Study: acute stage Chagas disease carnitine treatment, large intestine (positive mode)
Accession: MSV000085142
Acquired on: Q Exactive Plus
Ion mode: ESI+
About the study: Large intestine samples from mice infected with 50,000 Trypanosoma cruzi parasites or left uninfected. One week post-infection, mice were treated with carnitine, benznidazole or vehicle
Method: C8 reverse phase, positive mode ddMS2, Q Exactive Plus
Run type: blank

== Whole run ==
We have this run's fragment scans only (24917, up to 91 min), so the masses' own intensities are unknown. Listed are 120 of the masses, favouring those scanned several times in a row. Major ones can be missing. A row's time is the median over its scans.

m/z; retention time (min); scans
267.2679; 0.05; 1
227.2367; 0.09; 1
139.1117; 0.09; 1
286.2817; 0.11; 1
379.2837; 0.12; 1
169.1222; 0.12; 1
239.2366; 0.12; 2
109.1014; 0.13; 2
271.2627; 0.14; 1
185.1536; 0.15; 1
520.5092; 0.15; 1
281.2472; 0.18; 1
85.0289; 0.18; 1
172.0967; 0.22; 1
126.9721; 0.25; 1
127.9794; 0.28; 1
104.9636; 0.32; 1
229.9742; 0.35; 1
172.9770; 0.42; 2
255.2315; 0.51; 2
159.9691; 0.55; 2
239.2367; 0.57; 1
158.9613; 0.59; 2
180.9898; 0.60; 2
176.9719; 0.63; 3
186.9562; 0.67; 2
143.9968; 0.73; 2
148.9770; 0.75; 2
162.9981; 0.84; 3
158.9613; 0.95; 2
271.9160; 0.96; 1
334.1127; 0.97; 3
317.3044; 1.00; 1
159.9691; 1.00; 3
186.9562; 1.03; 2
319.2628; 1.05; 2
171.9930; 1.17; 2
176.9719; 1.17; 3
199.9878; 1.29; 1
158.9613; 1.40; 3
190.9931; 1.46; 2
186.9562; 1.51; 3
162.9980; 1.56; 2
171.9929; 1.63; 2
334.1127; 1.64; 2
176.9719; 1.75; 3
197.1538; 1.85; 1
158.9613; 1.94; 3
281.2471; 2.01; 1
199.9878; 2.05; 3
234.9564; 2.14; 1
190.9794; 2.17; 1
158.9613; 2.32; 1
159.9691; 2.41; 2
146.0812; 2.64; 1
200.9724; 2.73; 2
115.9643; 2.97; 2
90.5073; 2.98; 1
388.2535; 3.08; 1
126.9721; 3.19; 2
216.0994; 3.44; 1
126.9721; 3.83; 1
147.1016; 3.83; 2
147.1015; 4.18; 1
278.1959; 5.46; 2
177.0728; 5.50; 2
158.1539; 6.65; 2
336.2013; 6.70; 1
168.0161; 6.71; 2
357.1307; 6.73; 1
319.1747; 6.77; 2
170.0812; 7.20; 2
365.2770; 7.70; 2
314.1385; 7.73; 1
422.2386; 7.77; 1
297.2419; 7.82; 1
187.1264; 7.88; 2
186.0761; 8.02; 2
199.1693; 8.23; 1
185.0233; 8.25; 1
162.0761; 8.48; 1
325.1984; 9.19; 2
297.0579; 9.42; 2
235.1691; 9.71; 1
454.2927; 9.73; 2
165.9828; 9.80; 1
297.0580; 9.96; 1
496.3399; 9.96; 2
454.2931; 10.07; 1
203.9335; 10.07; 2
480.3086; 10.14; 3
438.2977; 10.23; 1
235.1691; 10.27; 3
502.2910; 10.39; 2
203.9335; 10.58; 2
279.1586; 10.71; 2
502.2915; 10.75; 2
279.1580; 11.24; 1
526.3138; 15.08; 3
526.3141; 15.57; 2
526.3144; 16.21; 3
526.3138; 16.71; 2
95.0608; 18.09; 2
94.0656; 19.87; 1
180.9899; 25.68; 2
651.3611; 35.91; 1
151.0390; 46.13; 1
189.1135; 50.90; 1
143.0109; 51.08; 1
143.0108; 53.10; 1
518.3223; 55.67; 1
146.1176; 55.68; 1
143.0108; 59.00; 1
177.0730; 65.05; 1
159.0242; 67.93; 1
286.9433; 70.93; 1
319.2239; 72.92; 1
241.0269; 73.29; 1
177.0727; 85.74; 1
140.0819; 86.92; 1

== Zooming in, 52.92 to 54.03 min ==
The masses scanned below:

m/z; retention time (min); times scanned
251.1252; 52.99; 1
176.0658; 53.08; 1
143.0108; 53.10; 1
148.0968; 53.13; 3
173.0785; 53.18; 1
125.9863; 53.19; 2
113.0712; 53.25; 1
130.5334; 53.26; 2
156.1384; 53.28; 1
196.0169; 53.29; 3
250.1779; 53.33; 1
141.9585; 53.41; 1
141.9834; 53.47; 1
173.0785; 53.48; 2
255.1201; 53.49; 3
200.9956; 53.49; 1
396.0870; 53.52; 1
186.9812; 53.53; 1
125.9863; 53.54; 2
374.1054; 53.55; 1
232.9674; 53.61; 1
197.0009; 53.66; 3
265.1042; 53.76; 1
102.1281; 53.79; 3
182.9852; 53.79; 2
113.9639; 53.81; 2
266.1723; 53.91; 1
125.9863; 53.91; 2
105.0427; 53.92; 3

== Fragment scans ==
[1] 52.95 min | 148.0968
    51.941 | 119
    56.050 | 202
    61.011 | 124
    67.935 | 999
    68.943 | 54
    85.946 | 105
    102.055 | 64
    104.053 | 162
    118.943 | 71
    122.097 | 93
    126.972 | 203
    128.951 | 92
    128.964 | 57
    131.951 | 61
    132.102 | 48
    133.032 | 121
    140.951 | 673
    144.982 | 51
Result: Composition C6H14NO3+; not identified further. This scan alone may not settle the call. Much of the strong signal is not assigned to this ion.

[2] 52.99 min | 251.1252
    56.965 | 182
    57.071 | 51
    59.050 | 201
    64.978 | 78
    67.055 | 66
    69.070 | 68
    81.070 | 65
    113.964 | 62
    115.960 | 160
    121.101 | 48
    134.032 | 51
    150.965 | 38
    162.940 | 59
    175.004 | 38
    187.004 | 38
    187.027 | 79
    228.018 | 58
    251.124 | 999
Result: Fragments with one fitting formula: 121.101 C9H13+, 81.070 C6H9+.

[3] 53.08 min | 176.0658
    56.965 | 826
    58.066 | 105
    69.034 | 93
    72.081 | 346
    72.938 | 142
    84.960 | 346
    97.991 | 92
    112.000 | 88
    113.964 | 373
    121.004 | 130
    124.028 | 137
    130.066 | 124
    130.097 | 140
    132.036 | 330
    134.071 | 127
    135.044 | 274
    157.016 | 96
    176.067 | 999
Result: Unknown.

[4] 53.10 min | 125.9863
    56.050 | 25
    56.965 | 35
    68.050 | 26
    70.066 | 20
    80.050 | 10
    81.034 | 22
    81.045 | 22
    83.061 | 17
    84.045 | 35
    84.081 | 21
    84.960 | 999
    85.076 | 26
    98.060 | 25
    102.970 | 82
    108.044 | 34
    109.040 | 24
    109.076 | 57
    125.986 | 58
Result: Probably not a sample metabolite as such: calcium adduct ion, CaC3H4NO2+. (p = 0.65)

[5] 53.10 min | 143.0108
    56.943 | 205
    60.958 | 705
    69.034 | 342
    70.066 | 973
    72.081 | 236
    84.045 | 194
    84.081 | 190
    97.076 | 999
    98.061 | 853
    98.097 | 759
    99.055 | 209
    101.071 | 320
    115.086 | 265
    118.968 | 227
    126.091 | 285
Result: Unassigned.

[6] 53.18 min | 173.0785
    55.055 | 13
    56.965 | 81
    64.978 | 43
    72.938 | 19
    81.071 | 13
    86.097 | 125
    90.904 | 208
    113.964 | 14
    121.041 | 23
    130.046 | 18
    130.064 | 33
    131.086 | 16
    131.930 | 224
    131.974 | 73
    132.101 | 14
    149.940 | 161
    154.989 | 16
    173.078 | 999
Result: Unknown.

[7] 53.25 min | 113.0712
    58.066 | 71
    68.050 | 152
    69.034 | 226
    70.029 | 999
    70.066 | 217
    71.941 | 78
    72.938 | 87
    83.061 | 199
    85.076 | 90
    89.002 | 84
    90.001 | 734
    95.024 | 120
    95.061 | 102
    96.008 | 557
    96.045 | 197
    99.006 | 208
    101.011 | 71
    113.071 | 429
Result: Ion formula probably C5H9N2O+. (p = 0.66).
Annotated peaks:
58.066 = C3H8N+ loss of C2HNO
68.050 = C4H6N+ loss of CH3NO
69.034 = C4H5O+ loss of CH4N2
70.029 = C3H4NO+ loss of C2H5N
70.066 = C4H8N+ loss of HNCO
83.061 = C4H7N2+ loss of CH2O
85.076 = C4H9N2+ loss of CO
95.061 = C5H7N2+ loss of H2O
96.045 = C5H6NO+ loss of NH3
113.071 = C5H9N2O+ precursor

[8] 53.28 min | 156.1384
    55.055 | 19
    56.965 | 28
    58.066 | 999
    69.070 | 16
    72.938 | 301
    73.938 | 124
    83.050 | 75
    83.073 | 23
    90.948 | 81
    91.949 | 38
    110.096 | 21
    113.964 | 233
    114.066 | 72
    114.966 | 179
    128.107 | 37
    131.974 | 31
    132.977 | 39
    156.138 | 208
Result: [M+H]+ of C9H17NO, probably Triacetonamine, CC1(C)CC(=O)CC(C)(C)N1. (p = 0.88). Class: Piperidines.
Ranked candidates for C9H17NO [M+H]+:
88% Triacetonamine, CC1(C)CC(=O)CC(C)(C)N1
12% not listed
Annotated peaks:
58.066 = C3H8N+ loss of C6H10O
83.050 = C5H7O+ loss of C4H11N
156.138 = C9H18NO+ precursor

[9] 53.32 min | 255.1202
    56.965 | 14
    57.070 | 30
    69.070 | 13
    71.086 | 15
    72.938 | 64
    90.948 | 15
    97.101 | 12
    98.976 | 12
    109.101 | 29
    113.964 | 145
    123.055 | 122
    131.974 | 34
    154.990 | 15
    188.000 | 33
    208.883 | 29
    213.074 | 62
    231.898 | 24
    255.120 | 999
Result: Ion formula probably C11H20NaO5+. This spectrum alone may not be enough to confirm it.

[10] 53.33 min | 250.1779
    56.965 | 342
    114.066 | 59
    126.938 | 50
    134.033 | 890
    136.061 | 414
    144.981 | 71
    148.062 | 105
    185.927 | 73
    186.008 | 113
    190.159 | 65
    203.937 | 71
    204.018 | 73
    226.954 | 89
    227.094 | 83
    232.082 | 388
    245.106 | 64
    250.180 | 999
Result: Fragments with one fitting formula: 148.062 C6H6N5+.

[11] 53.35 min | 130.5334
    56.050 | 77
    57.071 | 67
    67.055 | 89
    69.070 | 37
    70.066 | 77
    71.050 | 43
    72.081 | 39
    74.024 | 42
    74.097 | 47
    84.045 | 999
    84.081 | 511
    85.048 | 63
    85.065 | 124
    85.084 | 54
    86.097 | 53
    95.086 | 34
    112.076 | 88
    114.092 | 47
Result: Unassigned.

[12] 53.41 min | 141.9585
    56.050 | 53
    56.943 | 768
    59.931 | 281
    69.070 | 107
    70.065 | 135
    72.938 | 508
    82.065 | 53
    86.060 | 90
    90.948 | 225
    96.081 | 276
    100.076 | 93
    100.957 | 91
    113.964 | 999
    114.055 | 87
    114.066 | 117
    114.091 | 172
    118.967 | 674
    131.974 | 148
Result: Reads as inorganic or metal-containing ion. (p = 0.80)

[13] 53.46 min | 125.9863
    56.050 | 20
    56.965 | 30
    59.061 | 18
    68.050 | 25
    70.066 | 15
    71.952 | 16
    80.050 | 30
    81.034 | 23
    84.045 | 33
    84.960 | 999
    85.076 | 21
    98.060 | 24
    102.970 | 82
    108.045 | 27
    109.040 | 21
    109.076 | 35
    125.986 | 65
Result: Probably not a sample metabolite as such: calcium adduct ion, CaC3H4NO2+. (p = 0.65)

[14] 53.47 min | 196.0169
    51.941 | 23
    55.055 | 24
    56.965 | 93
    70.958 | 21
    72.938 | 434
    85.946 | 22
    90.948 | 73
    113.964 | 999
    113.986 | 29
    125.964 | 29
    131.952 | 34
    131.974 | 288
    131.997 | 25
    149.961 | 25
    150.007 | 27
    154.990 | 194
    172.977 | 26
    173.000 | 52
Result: Reads as inorganic or metal-containing ion. (p = 0.80)

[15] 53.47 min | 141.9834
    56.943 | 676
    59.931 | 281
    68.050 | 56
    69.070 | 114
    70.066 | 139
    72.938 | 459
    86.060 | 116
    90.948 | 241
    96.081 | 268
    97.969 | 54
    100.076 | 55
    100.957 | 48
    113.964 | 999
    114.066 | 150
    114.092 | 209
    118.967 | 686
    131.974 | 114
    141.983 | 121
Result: Not annotated.

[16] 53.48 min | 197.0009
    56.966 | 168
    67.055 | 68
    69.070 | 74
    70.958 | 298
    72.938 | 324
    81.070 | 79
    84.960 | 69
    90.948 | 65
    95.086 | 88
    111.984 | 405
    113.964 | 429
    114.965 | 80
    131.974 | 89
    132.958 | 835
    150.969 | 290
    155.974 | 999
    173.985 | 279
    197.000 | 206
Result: Reads as inorganic or metal-containing ion. (p = 0.80)

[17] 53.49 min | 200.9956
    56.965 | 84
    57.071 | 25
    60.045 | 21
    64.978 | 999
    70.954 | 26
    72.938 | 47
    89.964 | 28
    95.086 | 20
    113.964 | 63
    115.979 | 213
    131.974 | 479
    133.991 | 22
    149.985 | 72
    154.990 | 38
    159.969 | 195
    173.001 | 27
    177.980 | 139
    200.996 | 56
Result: Reads as inorganic or metal-containing ion. (p = 0.80)

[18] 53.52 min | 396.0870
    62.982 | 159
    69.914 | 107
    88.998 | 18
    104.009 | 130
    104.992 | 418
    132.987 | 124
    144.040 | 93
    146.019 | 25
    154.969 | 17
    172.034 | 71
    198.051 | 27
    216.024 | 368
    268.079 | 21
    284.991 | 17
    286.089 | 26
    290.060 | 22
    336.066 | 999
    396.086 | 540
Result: Neutral losses: C2H4O2 to 336.066, C6H12O6 to 216.024.

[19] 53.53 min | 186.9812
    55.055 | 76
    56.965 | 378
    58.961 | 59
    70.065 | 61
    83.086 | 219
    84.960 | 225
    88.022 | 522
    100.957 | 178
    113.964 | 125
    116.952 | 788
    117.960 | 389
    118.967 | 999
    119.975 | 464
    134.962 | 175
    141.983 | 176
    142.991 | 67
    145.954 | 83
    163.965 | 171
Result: Reads as inorganic or metal-containing ion. (p = 0.80)

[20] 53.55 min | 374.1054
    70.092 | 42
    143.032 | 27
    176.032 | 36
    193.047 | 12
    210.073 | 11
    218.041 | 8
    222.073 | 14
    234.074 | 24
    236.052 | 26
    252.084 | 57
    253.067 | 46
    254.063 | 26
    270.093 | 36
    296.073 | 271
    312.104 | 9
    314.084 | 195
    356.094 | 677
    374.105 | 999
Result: C13H21NNaO10+; most likely C13H21NO10 as [M+Na]+. No structure assigned.

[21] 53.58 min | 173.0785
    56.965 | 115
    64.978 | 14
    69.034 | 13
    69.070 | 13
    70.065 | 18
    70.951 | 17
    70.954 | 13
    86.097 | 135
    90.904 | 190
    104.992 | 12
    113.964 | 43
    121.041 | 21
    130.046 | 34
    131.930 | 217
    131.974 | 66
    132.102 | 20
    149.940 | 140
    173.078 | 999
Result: Fragments with one fitting formula: 70.065 C4H8N+.

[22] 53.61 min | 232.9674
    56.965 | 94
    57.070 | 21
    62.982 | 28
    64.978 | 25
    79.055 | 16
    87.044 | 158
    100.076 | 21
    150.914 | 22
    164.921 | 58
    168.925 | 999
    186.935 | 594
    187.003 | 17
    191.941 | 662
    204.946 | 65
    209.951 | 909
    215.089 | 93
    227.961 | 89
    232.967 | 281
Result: Reads as inorganic or metal-containing ion. (p = 0.80)

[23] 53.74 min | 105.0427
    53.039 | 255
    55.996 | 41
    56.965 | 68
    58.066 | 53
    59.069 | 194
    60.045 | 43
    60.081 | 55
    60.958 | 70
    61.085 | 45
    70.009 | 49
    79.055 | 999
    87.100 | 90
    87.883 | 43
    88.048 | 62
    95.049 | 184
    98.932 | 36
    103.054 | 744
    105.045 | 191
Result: Not annotated.

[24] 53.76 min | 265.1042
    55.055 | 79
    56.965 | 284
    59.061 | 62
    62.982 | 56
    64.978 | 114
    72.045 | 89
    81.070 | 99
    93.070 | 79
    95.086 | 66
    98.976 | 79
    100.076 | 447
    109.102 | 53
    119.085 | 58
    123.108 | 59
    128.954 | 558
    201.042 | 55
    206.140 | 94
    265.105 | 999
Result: Fragments with one fitting formula: 119.085 C9H11+, 109.102 C8H13+, 100.076 C5H10NO+, 95.086 C7H11+, 93.070 C7H9+, 81.070 C6H9+, 59.061 C2H7N2+.

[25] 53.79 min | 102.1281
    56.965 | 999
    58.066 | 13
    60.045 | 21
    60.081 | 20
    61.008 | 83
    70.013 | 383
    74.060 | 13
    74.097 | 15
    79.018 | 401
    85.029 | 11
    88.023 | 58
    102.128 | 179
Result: Ion formula probably C6H16N+. This spectrum alone may not be enough to confirm it. Much of the strong signal is not assigned to this ion.

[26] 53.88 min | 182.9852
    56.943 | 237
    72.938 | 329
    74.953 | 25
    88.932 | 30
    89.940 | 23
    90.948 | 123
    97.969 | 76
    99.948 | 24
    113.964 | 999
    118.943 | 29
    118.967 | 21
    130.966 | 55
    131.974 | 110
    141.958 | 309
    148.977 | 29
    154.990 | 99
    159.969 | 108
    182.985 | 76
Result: Reads as inorganic or metal-containing ion. (p = 0.80)

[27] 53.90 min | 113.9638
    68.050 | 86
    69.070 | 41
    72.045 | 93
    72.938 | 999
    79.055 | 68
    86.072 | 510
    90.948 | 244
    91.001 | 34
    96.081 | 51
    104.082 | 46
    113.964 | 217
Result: Probably not a sample metabolite as such: iron adduct ion, FeC2H4NO+. (p = 0.97)

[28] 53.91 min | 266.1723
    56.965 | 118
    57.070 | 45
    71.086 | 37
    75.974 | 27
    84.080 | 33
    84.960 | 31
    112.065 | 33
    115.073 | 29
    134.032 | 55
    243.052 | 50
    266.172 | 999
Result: Fragments with one fitting formula: 84.080 C5H10N+, 71.086 C5H11+.

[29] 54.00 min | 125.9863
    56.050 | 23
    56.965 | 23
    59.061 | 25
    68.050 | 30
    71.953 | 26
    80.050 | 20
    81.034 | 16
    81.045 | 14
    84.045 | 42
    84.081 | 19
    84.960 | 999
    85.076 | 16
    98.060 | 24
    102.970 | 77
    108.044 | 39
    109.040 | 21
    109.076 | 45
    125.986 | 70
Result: Probably not a sample metabolite as such: calcium adduct ion, CaC3H4NO2+. (p = 0.65)

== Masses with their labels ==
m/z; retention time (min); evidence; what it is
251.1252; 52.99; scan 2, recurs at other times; unknown (perhaps background, or a peak's tail)
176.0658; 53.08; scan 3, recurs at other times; unknown (perhaps background, or a peak's tail)
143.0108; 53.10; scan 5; unknown
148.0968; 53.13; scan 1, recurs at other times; probably C6H14NO3+ (the spectrum may be mixed) (perhaps background, or a peak's tail)
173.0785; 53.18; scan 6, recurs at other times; unknown (perhaps background, or a peak's tail)
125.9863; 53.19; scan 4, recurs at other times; probably a calcium adduct ion (perhaps background, or a peak's tail)
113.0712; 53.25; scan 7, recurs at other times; tentatively C5H9N2O+ (perhaps background, or a peak's tail)
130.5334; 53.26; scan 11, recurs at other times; unknown (perhaps background, or a peak's tail)
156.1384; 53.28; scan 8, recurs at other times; likely Triacetonamine, C9H17NO [M+H]+, usually a lab contaminant (perhaps background, or a peak's tail)
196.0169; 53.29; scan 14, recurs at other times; probably an inorganic or metal-containing ion (perhaps background, or a peak's tail)
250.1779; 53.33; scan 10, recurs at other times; unknown (perhaps background, or a peak's tail)
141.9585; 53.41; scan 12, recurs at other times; probably an inorganic or metal-containing ion (perhaps background, or a peak's tail)
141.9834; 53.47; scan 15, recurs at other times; unknown (perhaps background, or a peak's tail)
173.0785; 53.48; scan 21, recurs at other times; unknown (perhaps background, or a peak's tail)
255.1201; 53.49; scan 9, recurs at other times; tentatively C11H20NaO5+ (perhaps background, or a peak's tail)
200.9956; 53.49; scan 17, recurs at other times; probably an inorganic or metal-containing ion (perhaps background, or a peak's tail)
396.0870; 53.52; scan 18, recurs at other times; unknown (perhaps background, or a peak's tail)
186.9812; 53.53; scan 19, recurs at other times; probably an inorganic or metal-containing ion (perhaps background, or a peak's tail)
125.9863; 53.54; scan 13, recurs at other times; probably a calcium adduct ion (perhaps background, or a peak's tail)
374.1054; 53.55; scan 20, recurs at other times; probably C13H21NO10 [M+Na]+ (perhaps background, or a peak's tail)
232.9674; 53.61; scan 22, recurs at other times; probably an inorganic or metal-containing ion (perhaps background, or a peak's tail)
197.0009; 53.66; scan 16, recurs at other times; probably an inorganic or metal-containing ion (perhaps background, or a peak's tail)
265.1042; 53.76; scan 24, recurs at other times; unknown (perhaps background, or a peak's tail)
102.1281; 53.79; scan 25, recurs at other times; tentatively C6H16N+ (the spectrum may be mixed) (perhaps background, or a peak's tail)
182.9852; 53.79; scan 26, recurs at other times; probably an inorganic or metal-containing ion (perhaps background, or a peak's tail)
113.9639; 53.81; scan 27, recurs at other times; probably an iron adduct ion (perhaps background, or a peak's tail)
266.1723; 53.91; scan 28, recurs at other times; unknown (perhaps background, or a peak's tail)
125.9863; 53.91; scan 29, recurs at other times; probably a calcium adduct ion (perhaps background, or a peak's tail)
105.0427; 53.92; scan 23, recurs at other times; unknown (perhaps background, or a peak's tail)